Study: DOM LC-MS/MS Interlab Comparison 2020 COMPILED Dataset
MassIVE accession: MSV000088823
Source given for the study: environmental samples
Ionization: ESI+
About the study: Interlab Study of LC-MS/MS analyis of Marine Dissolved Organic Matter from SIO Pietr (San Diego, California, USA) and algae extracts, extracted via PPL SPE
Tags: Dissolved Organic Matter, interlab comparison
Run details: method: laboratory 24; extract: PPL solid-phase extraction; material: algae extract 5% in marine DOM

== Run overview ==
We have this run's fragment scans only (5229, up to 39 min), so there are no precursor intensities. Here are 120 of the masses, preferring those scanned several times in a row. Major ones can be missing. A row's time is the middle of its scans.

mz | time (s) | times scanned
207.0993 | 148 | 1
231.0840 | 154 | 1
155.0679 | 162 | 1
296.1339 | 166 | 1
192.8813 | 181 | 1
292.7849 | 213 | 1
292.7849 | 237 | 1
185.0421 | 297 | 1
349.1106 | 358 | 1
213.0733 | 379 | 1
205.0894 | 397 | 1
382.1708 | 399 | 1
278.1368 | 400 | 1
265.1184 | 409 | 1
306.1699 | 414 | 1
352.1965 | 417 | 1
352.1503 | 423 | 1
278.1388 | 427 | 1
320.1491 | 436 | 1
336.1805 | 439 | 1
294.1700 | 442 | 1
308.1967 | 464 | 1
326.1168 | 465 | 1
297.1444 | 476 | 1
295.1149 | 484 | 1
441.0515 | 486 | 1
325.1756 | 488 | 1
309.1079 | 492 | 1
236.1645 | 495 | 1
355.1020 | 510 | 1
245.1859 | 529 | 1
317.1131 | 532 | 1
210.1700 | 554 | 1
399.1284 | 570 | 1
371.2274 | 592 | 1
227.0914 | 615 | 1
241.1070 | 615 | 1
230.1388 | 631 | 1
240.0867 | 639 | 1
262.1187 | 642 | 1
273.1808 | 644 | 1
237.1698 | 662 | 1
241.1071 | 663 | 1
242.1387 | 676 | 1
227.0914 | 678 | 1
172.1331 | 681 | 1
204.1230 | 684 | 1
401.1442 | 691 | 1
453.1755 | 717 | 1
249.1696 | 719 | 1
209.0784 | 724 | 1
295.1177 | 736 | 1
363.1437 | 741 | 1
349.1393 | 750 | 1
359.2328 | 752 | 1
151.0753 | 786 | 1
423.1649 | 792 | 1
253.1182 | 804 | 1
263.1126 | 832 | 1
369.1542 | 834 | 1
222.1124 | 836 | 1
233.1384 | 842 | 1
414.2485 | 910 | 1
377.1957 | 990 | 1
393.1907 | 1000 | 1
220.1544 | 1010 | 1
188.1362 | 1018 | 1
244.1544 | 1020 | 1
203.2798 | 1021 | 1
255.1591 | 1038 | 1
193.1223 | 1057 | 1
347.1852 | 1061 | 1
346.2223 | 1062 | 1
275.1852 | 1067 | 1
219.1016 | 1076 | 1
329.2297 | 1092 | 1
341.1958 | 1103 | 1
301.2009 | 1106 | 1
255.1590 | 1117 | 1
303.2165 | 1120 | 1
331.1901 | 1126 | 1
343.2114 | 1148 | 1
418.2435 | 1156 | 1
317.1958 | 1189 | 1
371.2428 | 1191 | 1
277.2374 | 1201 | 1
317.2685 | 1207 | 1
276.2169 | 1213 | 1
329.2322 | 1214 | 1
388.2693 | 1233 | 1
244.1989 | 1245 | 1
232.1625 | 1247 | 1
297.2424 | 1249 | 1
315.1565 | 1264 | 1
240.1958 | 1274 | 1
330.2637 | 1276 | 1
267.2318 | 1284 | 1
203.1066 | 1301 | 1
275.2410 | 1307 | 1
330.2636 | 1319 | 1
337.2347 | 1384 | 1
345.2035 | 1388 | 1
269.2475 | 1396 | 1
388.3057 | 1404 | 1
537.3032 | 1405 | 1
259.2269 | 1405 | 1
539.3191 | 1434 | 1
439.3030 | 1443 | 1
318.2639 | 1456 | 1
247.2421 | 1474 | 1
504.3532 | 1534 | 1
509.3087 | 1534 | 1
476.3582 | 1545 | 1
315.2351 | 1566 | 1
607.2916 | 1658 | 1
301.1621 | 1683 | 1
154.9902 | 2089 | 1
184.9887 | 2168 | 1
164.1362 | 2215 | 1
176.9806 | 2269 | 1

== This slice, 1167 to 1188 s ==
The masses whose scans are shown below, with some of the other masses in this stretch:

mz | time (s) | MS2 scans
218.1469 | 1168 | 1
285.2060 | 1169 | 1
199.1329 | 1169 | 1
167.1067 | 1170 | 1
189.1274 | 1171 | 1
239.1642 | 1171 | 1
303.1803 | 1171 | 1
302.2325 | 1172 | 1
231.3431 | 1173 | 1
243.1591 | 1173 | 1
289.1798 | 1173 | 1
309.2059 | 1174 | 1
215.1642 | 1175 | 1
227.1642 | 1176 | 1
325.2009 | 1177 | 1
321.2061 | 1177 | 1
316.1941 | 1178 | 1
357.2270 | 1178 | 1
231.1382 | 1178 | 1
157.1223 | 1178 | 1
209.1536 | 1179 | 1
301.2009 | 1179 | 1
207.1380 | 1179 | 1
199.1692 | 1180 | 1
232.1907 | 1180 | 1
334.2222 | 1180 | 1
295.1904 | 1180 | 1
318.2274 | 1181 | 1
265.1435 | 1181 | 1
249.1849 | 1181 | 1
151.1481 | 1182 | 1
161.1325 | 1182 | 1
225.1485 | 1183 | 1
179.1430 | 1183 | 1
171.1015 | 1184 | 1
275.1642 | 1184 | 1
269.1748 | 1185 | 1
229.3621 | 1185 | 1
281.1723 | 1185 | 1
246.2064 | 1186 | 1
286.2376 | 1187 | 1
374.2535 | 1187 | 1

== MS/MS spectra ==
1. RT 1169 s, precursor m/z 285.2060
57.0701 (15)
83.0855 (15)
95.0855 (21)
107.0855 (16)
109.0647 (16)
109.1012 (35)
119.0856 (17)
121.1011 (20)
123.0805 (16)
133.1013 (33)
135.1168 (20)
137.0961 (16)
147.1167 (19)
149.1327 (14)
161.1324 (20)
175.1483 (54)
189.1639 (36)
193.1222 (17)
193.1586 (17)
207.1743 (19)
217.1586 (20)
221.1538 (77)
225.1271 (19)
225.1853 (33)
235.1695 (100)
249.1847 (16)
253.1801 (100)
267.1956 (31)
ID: C16H29O4+; most likely C16H28O4 as [M+H]+. No structure assigned. (p = 0.84).
Fragment ions: m/z 267.1956 C16H27O3+; m/z 253.1801 C15H25O3+; m/z 249.1847 C16H25O2+; m/z 235.1695 C15H23O2+; m/z 225.1853 C14H25O2+; m/z 221.1538 C14H21O2+; m/z 217.1586 C15H21O+; m/z 207.1743 C14H23O+; m/z 193.1586 C13H21O+; m/z 189.1639 C14H21+; m/z 175.1483 C13H19+; m/z 149.1327 C11H17+; m/z 147.1167 C11H15+; m/z 137.0961 C9H13O+; m/z 135.1168 C10H15+; m/z 133.1013 C10H13+; m/z 123.0805 C8H11O+; m/z 121.1011 C9H13+; m/z 119.0856 C9H11+; m/z 109.1012 C8H13+; m/z 109.0647 C7H9O+; m/z 107.0855 C8H11+; m/z 95.0855 C7H11+; m/z 83.0855 C6H11+; m/z 57.0701 C4H9+

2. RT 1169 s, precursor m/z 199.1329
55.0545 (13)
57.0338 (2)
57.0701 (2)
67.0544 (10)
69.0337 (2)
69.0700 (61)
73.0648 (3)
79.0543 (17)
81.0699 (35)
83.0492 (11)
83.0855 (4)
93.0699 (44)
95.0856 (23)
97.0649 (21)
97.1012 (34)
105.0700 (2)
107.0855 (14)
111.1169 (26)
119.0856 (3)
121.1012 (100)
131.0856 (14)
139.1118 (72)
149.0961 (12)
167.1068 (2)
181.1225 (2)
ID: The ion is C11H19O3+. (p = 1.00).
Fragment ions: m/z 149.0961 C10H13O+; m/z 139.1118 C9H15O+; m/z 131.0856 C10H11+; m/z 121.1012 C9H13+; m/z 111.1169 C8H15+; m/z 107.0855 C8H11+; m/z 97.1012 C7H13+; m/z 97.0649 C6H9O+; m/z 95.0856 C7H11+; m/z 93.0699 C7H9+; m/z 83.0492 C5H7O+; m/z 81.0699 C6H9+; m/z 79.0543 C6H7+; m/z 69.0700 C5H9+; m/z 67.0544 C5H7+; m/z 55.0545 C4H7+

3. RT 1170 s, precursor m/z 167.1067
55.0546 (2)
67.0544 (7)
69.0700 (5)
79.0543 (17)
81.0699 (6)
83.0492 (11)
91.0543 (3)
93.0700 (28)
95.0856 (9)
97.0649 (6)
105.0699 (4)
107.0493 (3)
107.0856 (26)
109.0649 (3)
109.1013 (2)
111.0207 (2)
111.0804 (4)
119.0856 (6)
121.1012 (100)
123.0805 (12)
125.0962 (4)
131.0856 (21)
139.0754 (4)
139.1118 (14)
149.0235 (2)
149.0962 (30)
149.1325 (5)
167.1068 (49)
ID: The ion is C10H15O2+. (p = 1.00).
Fragment ions: m/z 167.1068 C10H15O2+ (precursor); m/z 149.0962 C10H13O+; m/z 139.1118 C9H15O+; m/z 139.0754 C8H11O2+; m/z 131.0856 C10H11+; m/z 123.0805 C8H11O+; m/z 121.1012 C9H13+; m/z 119.0856 C9H11+; m/z 107.0856 C8H11+; m/z 97.0649 C6H9O+; m/z 95.0856 C7H11+; m/z 93.0700 C7H9+; m/z 83.0492 C5H7O+; m/z 81.0699 C6H9+; m/z 79.0543 C6H7+; m/z 69.0700 C5H9+; m/z 67.0544 C5H7+

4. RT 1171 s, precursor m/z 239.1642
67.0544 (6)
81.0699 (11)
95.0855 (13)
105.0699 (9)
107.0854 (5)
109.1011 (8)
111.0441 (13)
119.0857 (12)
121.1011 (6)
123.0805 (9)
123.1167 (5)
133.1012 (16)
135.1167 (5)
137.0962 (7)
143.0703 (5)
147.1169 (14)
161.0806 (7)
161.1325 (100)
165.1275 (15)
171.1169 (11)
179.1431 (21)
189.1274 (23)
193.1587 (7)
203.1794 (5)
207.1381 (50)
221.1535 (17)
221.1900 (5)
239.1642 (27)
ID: Level 3: related to the [M+H]+ ion of Methyl jasmonate, CCC=CCC1C(=O)CCC1CC(=O)OC, with +CH2 (+14.0157 Da). Ion C14H23O3+, neutral C14H22O3. Treat the relationship as a lead only.
Fragment ions: m/z 239.1642 C14H23O3+ (precursor); m/z 221.1535 C14H21O2+; m/z 207.1381 C13H19O2+; m/z 189.1274 C13H17O+; m/z 179.1431 C12H19O+; m/z 165.1275 C11H17O+; m/z 161.1325 C12H17+; m/z 147.1169 C11H15+; m/z 137.0962 C9H13O+; m/z 135.1167 C10H15+; m/z 133.1012 C10H13+; m/z 123.1167 C9H15+; m/z 123.0805 C8H11O+; m/z 121.1011 C9H13+; m/z 119.0857 C9H11+; m/z 109.1011 C8H13+; m/z 107.0854 C8H11+; m/z 105.0699 C8H9+; m/z 95.0855 C7H11+; m/z 81.0699 C6H9+; m/z 67.0544 C5H7+

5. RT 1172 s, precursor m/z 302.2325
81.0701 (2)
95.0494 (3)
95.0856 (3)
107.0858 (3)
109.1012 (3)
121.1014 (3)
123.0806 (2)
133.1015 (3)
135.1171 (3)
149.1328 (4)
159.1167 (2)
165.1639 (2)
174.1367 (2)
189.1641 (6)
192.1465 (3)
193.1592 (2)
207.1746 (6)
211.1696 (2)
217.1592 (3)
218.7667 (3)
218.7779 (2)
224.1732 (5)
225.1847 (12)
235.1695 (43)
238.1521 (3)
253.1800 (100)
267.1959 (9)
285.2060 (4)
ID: The ion is C16H32NO4+. (p = 1.00).
Fragment ions: m/z 267.1959 C16H27O3+; m/z 253.1800 C15H25O3+; m/z 235.1695 C15H23O2+; m/z 225.1847 C14H25O2+; m/z 207.1746 C14H23O+; m/z 189.1641 C14H21+

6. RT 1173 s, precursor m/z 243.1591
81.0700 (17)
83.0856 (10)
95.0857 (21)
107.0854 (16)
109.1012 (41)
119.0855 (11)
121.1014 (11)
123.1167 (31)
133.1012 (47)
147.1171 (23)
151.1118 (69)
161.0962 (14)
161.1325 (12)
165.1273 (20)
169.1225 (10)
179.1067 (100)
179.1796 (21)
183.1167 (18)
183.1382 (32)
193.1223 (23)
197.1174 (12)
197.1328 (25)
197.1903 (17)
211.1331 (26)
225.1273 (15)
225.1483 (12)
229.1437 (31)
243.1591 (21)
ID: C13H23O4+; most likely C13H22O4 as [M+H]+. No structure assigned. (p = 0.98).
Possible structures for C13H22O4 [M+H]+ (probability): 0.11 dimethyl undec-3-enedioate, COC(=O)CC=CCCCCCCC(=O)OC; 0.89 something else
Fragment ions: m/z 243.1591 C13H23O4+ (precursor); m/z 229.1437 C12H21O4+; m/z 225.1483 C13H21O3+; m/z 211.1331 C12H19O3+; m/z 197.1174 C11H17O3+; m/z 193.1223 C12H17O2+; m/z 183.1382 C11H19O2+; m/z 179.1067 C11H15O2+; m/z 169.1225 C10H17O2+; m/z 165.1273 C11H17O+; m/z 161.1325 C12H17+; m/z 161.0962 C11H13O+; m/z 151.1118 C10H15O+; m/z 147.1171 C11H15+; m/z 133.1012 C10H13+; m/z 123.1167 C9H15+; m/z 121.1014 C9H13+; m/z 119.0855 C9H11+; m/z 109.1012 C8H13+; m/z 107.0854 C8H11+; m/z 95.0857 C7H11+; m/z 83.0856 C6H11+; m/z 81.0700 C6H9+

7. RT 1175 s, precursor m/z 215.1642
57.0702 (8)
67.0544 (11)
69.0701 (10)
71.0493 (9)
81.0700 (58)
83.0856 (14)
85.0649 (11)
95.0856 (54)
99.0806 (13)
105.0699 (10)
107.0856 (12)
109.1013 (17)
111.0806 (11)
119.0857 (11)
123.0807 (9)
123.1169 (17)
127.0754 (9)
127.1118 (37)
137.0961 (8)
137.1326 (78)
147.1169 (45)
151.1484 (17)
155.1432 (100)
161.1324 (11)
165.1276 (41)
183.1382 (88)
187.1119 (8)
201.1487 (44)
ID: The ion is C12H23O3+. (p = 1.00).
Fragment ions: m/z 201.1487 C11H21O3+; m/z 183.1382 C11H19O2+; m/z 165.1276 C11H17O+; m/z 161.1324 C12H17+; m/z 155.1432 C10H19O+; m/z 151.1484 C11H19+; m/z 147.1169 C11H15+; m/z 137.1326 C10H17+; m/z 137.0961 C9H13O+; m/z 127.1118 C8H15O+; m/z 127.0754 C7H11O2+; m/z 123.1169 C9H15+; m/z 119.0857 C9H11+; m/z 111.0806 C7H11O+; m/z 109.1013 C8H13+; m/z 107.0856 C8H11+; m/z 105.0699 C8H9+; m/z 99.0806 C6H11O+; m/z 95.0856 C7H11+; m/z 85.0649 C5H9O+; m/z 83.0856 C6H11+; m/z 81.0700 C6H9+; m/z 71.0493 C4H7O+; m/z 69.0701 C5H9+; m/z 67.0544 C5H7+; m/z 57.0702 C4H9+

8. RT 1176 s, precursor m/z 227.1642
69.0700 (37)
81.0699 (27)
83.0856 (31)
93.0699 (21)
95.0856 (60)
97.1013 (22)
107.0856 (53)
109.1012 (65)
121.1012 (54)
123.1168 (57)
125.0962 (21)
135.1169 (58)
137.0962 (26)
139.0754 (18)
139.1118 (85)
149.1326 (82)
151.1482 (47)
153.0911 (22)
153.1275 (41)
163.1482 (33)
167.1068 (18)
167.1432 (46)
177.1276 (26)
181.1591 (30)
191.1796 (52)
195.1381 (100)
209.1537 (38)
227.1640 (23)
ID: The ion is C13H23O3+. Possibly formed in the source. (p = 1.00).
Fragment ions: m/z 227.1640 C13H23O3+ (precursor); m/z 209.1537 C13H21O2+; m/z 195.1381 C12H19O2+; m/z 181.1591 C12H21O+; m/z 177.1276 C12H17O+; m/z 167.1432 C11H19O+; m/z 167.1068 C10H15O2+; m/z 163.1482 C12H19+; m/z 153.1275 C10H17O+; m/z 153.0911 C9H13O2+; m/z 151.1482 C11H19+; m/z 149.1326 C11H17+; m/z 139.1118 C9H15O+; m/z 139.0754 C8H11O2+; m/z 137.0962 C9H13O+; m/z 135.1169 C10H15+; m/z 125.0962 C8H13O+; m/z 123.1168 C9H15+; m/z 121.1012 C9H13+; m/z 109.1012 C8H13+; m/z 107.0856 C8H11+; m/z 97.1013 C7H13+; m/z 95.0856 C7H11+; m/z 93.0699 C7H9+; m/z 83.0856 C6H11+; m/z 81.0699 C6H9+; m/z 69.0700 C5H9+

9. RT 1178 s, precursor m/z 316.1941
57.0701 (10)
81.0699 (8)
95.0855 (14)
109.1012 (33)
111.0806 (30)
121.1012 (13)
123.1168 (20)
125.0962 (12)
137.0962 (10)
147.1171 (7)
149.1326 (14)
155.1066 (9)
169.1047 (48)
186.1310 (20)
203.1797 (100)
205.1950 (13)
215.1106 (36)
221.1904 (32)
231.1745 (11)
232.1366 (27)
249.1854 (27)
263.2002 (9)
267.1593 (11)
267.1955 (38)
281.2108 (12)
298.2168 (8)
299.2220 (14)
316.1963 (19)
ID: C16H30NO3S+; most likely C16H29NO3S as [M+H]+. No structure assigned. (p = 0.81).
Fragment ions: m/z 316.1963 C16H30NO3S+ (precursor); m/z 267.1955 C16H27O3+; m/z 249.1854 C16H25O2+; m/z 232.1366 C11H22NO2S+; m/z 231.1745 C16H23O+; m/z 221.1904 C15H25O+; m/z 215.1106 C11H19O2S+; m/z 205.1950 C15H25+; m/z 203.1797 C15H23+; m/z 186.1310 C10H20NS+; m/z 169.1047 C10H17S+; m/z 155.1066 C9H15O2+; m/z 149.1326 C11H17+; m/z 147.1171 C11H15+; m/z 137.0962 C9H13O+; m/z 125.0962 C8H13O+; m/z 123.1168 C9H15+; m/z 121.1012 C9H13+; m/z 111.0806 C7H11O+; m/z 109.1012 C8H13+; m/z 95.0855 C7H11+; m/z 81.0699 C6H9+; m/z 57.0701 C4H9+

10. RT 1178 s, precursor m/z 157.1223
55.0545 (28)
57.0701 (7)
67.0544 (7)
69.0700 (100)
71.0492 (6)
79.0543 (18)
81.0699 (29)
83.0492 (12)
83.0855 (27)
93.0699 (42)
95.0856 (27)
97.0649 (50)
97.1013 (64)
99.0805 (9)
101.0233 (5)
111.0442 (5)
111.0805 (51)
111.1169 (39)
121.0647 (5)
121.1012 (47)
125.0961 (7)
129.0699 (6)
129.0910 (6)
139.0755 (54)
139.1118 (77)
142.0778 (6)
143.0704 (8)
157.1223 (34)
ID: The ion is C9H17O2+. (p = 1.00). Likely class: Lactones.
Fragment ions: m/z 157.1223 C9H17O2+ (precursor); m/z 139.1118 C9H15O+; m/z 129.0910 C7H13O2+; m/z 125.0961 C8H13O+; m/z 121.1012 C9H13+; m/z 111.1169 C8H15+; m/z 111.0805 C7H11O+; m/z 99.0805 C6H11O+; m/z 97.1013 C7H13+; m/z 97.0649 C6H9O+; m/z 95.0856 C7H11+; m/z 93.0699 C7H9+; m/z 83.0855 C6H11+; m/z 83.0492 C5H7O+; m/z 81.0699 C6H9+; m/z 79.0543 C6H7+; m/z 71.0492 C4H7O+; m/z 69.0700 C5H9+; m/z 67.0544 C5H7+; m/z 57.0701 C4H9+; m/z 55.0545 C4H7+

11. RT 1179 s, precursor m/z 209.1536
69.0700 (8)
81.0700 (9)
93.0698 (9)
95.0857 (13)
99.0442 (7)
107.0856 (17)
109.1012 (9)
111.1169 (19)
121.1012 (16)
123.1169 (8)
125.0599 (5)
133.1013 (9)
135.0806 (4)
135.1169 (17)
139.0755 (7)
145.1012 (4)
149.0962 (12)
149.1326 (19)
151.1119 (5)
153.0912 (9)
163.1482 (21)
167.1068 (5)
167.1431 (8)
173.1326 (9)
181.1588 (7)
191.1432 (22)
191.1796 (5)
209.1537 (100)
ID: The ion is C13H21O2+. (p = 1.00).
Fragment ions: m/z 209.1537 C13H21O2+ (precursor); m/z 191.1432 C13H19O+; m/z 181.1588 C12H21O+; m/z 173.1326 C13H17+; m/z 167.1431 C11H19O+; m/z 167.1068 C10H15O2+; m/z 163.1482 C12H19+; m/z 153.0912 C9H13O2+; m/z 151.1119 C10H15O+; m/z 149.1326 C11H17+; m/z 149.0962 C10H13O+; m/z 145.1012 C11H13+; m/z 139.0755 C8H11O2+; m/z 135.1169 C10H15+; m/z 135.0806 C9H11O+; m/z 133.1013 C10H13+; m/z 125.0599 C7H9O2+; m/z 123.1169 C9H15+; m/z 121.1012 C9H13+; m/z 111.1169 C8H15+; m/z 109.1012 C8H13+; m/z 107.0856 C8H11+; m/z 99.0442 C5H7O2+; m/z 95.0857 C7H11+; m/z 93.0698 C7H9+; m/z 81.0700 C6H9+; m/z 69.0700 C5H9+

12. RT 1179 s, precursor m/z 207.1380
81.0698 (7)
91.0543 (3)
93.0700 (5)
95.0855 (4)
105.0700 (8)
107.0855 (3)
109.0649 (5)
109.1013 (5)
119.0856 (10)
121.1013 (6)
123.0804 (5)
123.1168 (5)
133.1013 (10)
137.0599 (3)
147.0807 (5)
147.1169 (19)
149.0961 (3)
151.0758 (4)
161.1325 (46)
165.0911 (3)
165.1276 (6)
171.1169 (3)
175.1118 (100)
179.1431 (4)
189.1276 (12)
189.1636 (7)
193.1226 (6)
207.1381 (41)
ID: The ion is C13H19O2+. (p = 1.00).
Fragment ions: m/z 207.1381 C13H19O2+ (precursor); m/z 193.1226 C12H17O2+; m/z 189.1276 C13H17O+; m/z 179.1431 C12H19O+; m/z 175.1118 C12H15O+; m/z 165.1276 C11H17O+; m/z 161.1325 C12H17+; m/z 151.0758 C9H11O2+; m/z 147.1169 C11H15+; m/z 147.0807 C10H11O+; m/z 133.1013 C10H13+; m/z 123.1168 C9H15+; m/z 123.0804 C8H11O+; m/z 121.1013 C9H13+; m/z 119.0856 C9H11+; m/z 109.1013 C8H13+; m/z 109.0649 C7H9O+; m/z 105.0700 C8H9+; m/z 93.0700 C7H9+; m/z 81.0698 C6H9+

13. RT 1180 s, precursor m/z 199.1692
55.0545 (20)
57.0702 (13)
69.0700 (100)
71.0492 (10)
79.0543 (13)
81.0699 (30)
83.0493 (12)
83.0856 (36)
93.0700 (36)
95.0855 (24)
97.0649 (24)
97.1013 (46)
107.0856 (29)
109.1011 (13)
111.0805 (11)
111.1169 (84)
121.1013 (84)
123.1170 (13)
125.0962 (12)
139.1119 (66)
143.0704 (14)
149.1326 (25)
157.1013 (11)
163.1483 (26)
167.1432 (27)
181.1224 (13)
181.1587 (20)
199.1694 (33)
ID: C12H23O2+; most likely C12H22O2 as [M+H]+. No structure assigned. (p = 0.85).
Possible structures for C12H22O2 [M+H]+ (probability): 0.11 Allyl nonanoate, C=CCOC(=O)CCCCCCCC; 0.04 5-Dodecanolide, CCCCCCCC1CCCC(=O)O1; 0.85 something else
Fragment ions: m/z 199.1694 C12H23O2+ (precursor); m/z 181.1587 C12H21O+; m/z 167.1432 C11H19O+; m/z 163.1483 C12H19+; m/z 149.1326 C11H17+; m/z 139.1119 C9H15O+; m/z 125.0962 C8H13O+; m/z 123.1170 C9H15+; m/z 121.1013 C9H13+; m/z 111.1169 C8H15+; m/z 111.0805 C7H11O+; m/z 109.1011 C8H13+; m/z 107.0856 C8H11+; m/z 97.1013 C7H13+; m/z 97.0649 C6H9O+; m/z 95.0855 C7H11+; m/z 93.0700 C7H9+; m/z 83.0856 C6H11+; m/z 83.0493 C5H7O+; m/z 81.0699 C6H9+; m/z 79.0543 C6H7+; m/z 71.0492 C4H7O+; m/z 69.0700 C5H9+; m/z 57.0702 C4H9+; m/z 55.0545 C4H7+

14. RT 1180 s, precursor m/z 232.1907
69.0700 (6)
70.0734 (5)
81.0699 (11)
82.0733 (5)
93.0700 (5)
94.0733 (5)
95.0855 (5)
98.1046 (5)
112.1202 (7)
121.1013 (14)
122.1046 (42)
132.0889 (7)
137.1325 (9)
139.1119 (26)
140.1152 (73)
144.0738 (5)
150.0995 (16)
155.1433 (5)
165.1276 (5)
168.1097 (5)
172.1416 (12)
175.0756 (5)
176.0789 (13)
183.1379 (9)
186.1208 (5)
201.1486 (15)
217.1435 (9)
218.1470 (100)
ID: C12H26NO3+; most likely C12H22O3 as [M+NH4]+. No structure assigned. Much of the strong signal is not assigned to this ion.

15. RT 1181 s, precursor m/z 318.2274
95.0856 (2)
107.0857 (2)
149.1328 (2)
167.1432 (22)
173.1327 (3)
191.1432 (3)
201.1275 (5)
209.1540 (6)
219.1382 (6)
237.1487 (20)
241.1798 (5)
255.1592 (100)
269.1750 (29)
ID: The ion is C16H32NO5+. (p = 1.00).
Fragment ions: m/z 269.1750 C15H25O4+; m/z 255.1592 C14H23O4+; m/z 241.1798 C14H25O3+; m/z 237.1487 C14H21O3+; m/z 219.1382 C14H19O2+; m/z 209.1540 C13H21O2+; m/z 201.1275 C14H17O+; m/z 167.1432 C11H19O+

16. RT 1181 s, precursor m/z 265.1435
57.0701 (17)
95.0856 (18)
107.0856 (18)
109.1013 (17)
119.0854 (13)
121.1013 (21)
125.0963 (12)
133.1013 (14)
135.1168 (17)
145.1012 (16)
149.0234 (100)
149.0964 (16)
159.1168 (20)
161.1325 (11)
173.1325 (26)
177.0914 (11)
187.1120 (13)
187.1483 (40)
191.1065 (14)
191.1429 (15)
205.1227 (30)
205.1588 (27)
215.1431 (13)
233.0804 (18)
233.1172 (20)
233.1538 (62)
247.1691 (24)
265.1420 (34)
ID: The ion is C15H21O4+. (p = 1.00).
Fragment ions: m/z 265.1420 C15H21O4+ (precursor); m/z 233.1172 C14H17O3+; m/z 205.1227 C13H17O2+; m/z 191.1429 C13H19O+; m/z 191.1065 C12H15O2+; m/z 187.1483 C14H19+; m/z 187.1120 C13H15O+; m/z 177.0914 C11H13O2+; m/z 173.1325 C13H17+; m/z 161.1325 C12H17+; m/z 159.1168 C12H15+; m/z 149.0964 C10H13O+; m/z 149.0234 C8H5O3+; m/z 145.1012 C11H13+; m/z 135.1168 C10H15+; m/z 133.1013 C10H13+; m/z 125.0963 C8H13O+; m/z 121.1013 C9H13+; m/z 119.0854 C9H11+; m/z 109.1013 C8H13+; m/z 107.0856 C8H11+; m/z 95.0856 C7H11+; m/z 57.0701 C4H9+

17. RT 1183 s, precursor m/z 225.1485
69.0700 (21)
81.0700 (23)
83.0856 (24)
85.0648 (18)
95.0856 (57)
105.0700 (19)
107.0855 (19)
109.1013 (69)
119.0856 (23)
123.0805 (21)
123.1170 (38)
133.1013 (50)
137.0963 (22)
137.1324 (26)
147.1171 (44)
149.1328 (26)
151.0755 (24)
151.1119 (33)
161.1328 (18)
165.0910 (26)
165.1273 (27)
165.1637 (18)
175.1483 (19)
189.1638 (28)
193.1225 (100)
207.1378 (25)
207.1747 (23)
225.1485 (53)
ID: The ion is C13H21O3+. (p = 1.00).
Fragment ions: m/z 225.1485 C13H21O3+ (precursor); m/z 207.1378 C13H19O2+; m/z 193.1225 C12H17O2+; m/z 165.1273 C11H17O+; m/z 165.0910 C10H13O2+; m/z 161.1328 C12H17+; m/z 151.1119 C10H15O+; m/z 151.0755 C9H11O2+; m/z 149.1328 C11H17+; m/z 147.1171 C11H15+; m/z 137.1324 C10H17+; m/z 137.0963 C9H13O+; m/z 133.1013 C10H13+; m/z 123.1170 C9H15+; m/z 123.0805 C8H11O+; m/z 119.0856 C9H11+; m/z 109.1013 C8H13+; m/z 107.0855 C8H11+; m/z 105.0700 C8H9+; m/z 95.0856 C7H11+; m/z 85.0648 C5H9O+; m/z 83.0856 C6H11+; m/z 81.0700 C6H9+; m/z 69.0700 C5H9+

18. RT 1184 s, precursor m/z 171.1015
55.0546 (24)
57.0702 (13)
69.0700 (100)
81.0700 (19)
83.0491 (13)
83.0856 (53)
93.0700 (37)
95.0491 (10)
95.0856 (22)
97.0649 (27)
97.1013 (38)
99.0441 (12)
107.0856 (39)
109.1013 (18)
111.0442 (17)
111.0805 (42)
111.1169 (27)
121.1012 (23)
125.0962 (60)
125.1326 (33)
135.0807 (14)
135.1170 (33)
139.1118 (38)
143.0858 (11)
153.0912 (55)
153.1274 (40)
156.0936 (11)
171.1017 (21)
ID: C9H15O3+; most likely C9H14O3 as [M+H]+. No structure assigned. (p = 0.94).
Possible structures for C9H14O3 [M+H]+ (probability): 0.09 4-hydroxybut-2-enyl 2-methylbut-2-enoate, CC=C(C)C(=O)OCC=CCO; 0.04 [(Z)-hex-2-enyl] 2-oxopropanoate, CCCC=CCOC(=O)C(C)=O; 0.87 something else
Fragment ions: m/z 171.1017 C9H15O3+ (precursor); m/z 153.0912 C9H13O2+; m/z 135.0807 C9H11O+; m/z 125.0962 C8H13O+; m/z 111.0805 C7H11O+; m/z 111.0442 C6H7O2+; m/z 109.1013 C8H13+; m/z 107.0856 C8H11+; m/z 99.0441 C5H7O2+; m/z 97.1013 C7H13+; m/z 97.0649 C6H9O+; m/z 95.0856 C7H11+; m/z 95.0491 C6H7O+; m/z 93.0700 C7H9+; m/z 83.0856 C6H11+; m/z 83.0491 C5H7O+; m/z 81.0700 C6H9+; m/z 69.0700 C5H9+; m/z 57.0702 C4H9+; m/z 55.0546 C4H7+

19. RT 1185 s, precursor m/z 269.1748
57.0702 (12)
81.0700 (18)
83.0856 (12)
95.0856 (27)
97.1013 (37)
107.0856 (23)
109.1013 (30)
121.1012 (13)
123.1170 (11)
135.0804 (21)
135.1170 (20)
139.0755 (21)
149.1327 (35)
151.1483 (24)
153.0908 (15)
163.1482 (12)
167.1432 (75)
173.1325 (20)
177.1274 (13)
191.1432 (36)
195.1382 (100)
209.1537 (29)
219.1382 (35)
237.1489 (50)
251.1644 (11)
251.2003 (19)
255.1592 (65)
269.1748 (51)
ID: The ion is C15H25O4+. Possibly formed in the source. (p = 1.00).
Fragment ions: m/z 269.1748 C15H25O4+ (precursor); m/z 255.1592 C14H23O4+; m/z 251.1644 C15H23O3+; m/z 237.1489 C14H21O3+; m/z 219.1382 C14H19O2+; m/z 209.1537 C13H21O2+; m/z 195.1382 C12H19O2+; m/z 191.1432 C13H19O+; m/z 177.1274 C12H17O+; m/z 173.1325 C13H17+; m/z 167.1432 C11H19O+; m/z 163.1482 C12H19+; m/z 153.0908 C9H13O2+; m/z 151.1483 C11H19+; m/z 149.1327 C11H17+; m/z 139.0755 C8H11O2+; m/z 135.1170 C10H15+; m/z 135.0804 C9H11O+; m/z 123.1170 C9H15+; m/z 121.1012 C9H13+; m/z 109.1013 C8H13+; m/z 107.0856 C8H11+; m/z 97.1013 C7H13+; m/z 95.0856 C7H11+; m/z 83.0856 C6H11+; m/z 81.0700 C6H9+; m/z 57.0702 C4H9+

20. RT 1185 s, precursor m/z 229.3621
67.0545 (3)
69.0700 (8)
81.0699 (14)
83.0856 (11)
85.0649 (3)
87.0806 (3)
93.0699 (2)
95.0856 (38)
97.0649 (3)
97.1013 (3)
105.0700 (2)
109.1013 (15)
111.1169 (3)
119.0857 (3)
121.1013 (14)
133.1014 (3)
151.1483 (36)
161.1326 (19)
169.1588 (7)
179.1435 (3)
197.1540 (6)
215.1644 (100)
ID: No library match. No confident formula.

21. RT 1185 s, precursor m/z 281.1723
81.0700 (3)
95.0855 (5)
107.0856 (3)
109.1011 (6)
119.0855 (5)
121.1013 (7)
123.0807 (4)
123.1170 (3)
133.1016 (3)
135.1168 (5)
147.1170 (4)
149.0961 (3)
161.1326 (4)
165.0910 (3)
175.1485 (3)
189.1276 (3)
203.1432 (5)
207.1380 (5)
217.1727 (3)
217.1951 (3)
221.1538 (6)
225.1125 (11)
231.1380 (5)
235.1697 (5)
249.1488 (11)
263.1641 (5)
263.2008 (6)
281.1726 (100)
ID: The ion is C14H26NaO4+. Another ion of the same compound would help confirm this. (p = 0.98).
Fragment ions: m/z 281.1726 C14H26NaO4+ (precursor); m/z 221.1538 C14H21O2+; m/z 207.1380 C13H19O2+; m/z 203.1432 C14H19O+; m/z 189.1276 C13H17O+; m/z 175.1485 C13H19+; m/z 161.1326 C12H17+; m/z 149.0961 C10H13O+; m/z 147.1170 C11H15+; m/z 135.1168 C10H15+; m/z 133.1016 C10H13+; m/z 123.1170 C9H15+; m/z 123.0807 C8H11O+; m/z 121.1013 C9H13+; m/z 119.0855 C9H11+; m/z 109.1011 C8H13+; m/z 107.0856 C8H11+; m/z 95.0855 C7H11+; m/z 81.0700 C6H9+

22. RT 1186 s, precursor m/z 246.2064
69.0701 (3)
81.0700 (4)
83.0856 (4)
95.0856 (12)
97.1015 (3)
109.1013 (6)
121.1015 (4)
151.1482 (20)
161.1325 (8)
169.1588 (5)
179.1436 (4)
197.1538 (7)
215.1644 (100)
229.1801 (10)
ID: The ion is C13H28NO3+. (p = 1.00).
Fragment ions: m/z 229.1801 C13H25O3+; m/z 215.1644 C12H23O3+; m/z 197.1538 C12H21O2+; m/z 169.1588 C11H21O+; m/z 161.1325 C12H17+; m/z 151.1482 C11H19+; m/z 109.1013 C8H13+; m/z 95.0856 C7H11+; m/z 81.0700 C6H9+

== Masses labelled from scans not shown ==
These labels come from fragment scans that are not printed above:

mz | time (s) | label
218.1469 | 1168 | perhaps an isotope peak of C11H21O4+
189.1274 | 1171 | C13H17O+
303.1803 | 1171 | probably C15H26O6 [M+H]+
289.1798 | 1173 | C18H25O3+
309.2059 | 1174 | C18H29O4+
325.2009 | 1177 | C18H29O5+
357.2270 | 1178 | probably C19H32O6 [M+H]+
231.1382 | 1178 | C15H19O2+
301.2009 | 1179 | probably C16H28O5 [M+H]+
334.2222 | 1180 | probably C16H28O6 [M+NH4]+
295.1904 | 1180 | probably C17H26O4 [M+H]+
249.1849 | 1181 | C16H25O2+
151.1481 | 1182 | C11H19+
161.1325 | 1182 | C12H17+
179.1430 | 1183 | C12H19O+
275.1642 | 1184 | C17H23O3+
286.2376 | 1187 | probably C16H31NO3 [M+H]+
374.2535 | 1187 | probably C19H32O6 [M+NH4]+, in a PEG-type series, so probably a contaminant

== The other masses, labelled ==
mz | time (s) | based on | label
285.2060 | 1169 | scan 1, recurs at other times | probably C16H28O4 [M+H]+ (perhaps background, or a peak's tail)
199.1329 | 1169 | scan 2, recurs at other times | C11H19O3+ (perhaps background, or a peak's tail)
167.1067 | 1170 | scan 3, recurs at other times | C10H15O2+ (perhaps background, or a peak's tail)
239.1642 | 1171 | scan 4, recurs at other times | probably C14H22O3 [M+H]+ (perhaps background, or a peak's tail)
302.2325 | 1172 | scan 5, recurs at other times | C16H32NO4+ (perhaps background, or a peak's tail)
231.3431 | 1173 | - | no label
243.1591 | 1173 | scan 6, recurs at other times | probably C13H22O4 [M+H]+ (perhaps background, or a peak's tail)
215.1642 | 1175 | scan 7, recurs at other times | C12H23O3+ (perhaps background, or a peak's tail)
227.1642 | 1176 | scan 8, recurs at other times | C13H23O3+ (perhaps background, or a peak's tail)
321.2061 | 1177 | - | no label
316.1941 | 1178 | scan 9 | probably C16H29NO3S [M+H]+
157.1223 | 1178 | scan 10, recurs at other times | C9H17O2+ (perhaps background, or a peak's tail)
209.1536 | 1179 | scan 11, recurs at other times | C13H21O2+ (perhaps background, or a peak's tail)
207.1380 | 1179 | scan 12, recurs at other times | C13H19O2+ (perhaps background, or a peak's tail)
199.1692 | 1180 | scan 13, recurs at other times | probably C12H22O2 [M+H]+ (perhaps background, or a peak's tail)
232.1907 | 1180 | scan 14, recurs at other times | probably C12H22O3 [M+NH4]+ (the spectrum may be mixed) (perhaps background, or a peak's tail)
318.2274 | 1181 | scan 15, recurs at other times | C16H32NO5+ (perhaps background, or a peak's tail)
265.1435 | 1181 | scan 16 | C15H21O4+
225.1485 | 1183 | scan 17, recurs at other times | C13H21O3+ (perhaps background, or a peak's tail)
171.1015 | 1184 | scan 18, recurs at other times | probably C9H14O3 [M+H]+ (perhaps background, or a peak's tail)
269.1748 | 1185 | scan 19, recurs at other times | C15H25O4+ (perhaps background, or a peak's tail)
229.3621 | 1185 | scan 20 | no label
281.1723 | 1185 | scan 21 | probably C14H26NaO4+
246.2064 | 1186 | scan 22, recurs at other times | C13H28NO3+ (perhaps background, or a peak's tail)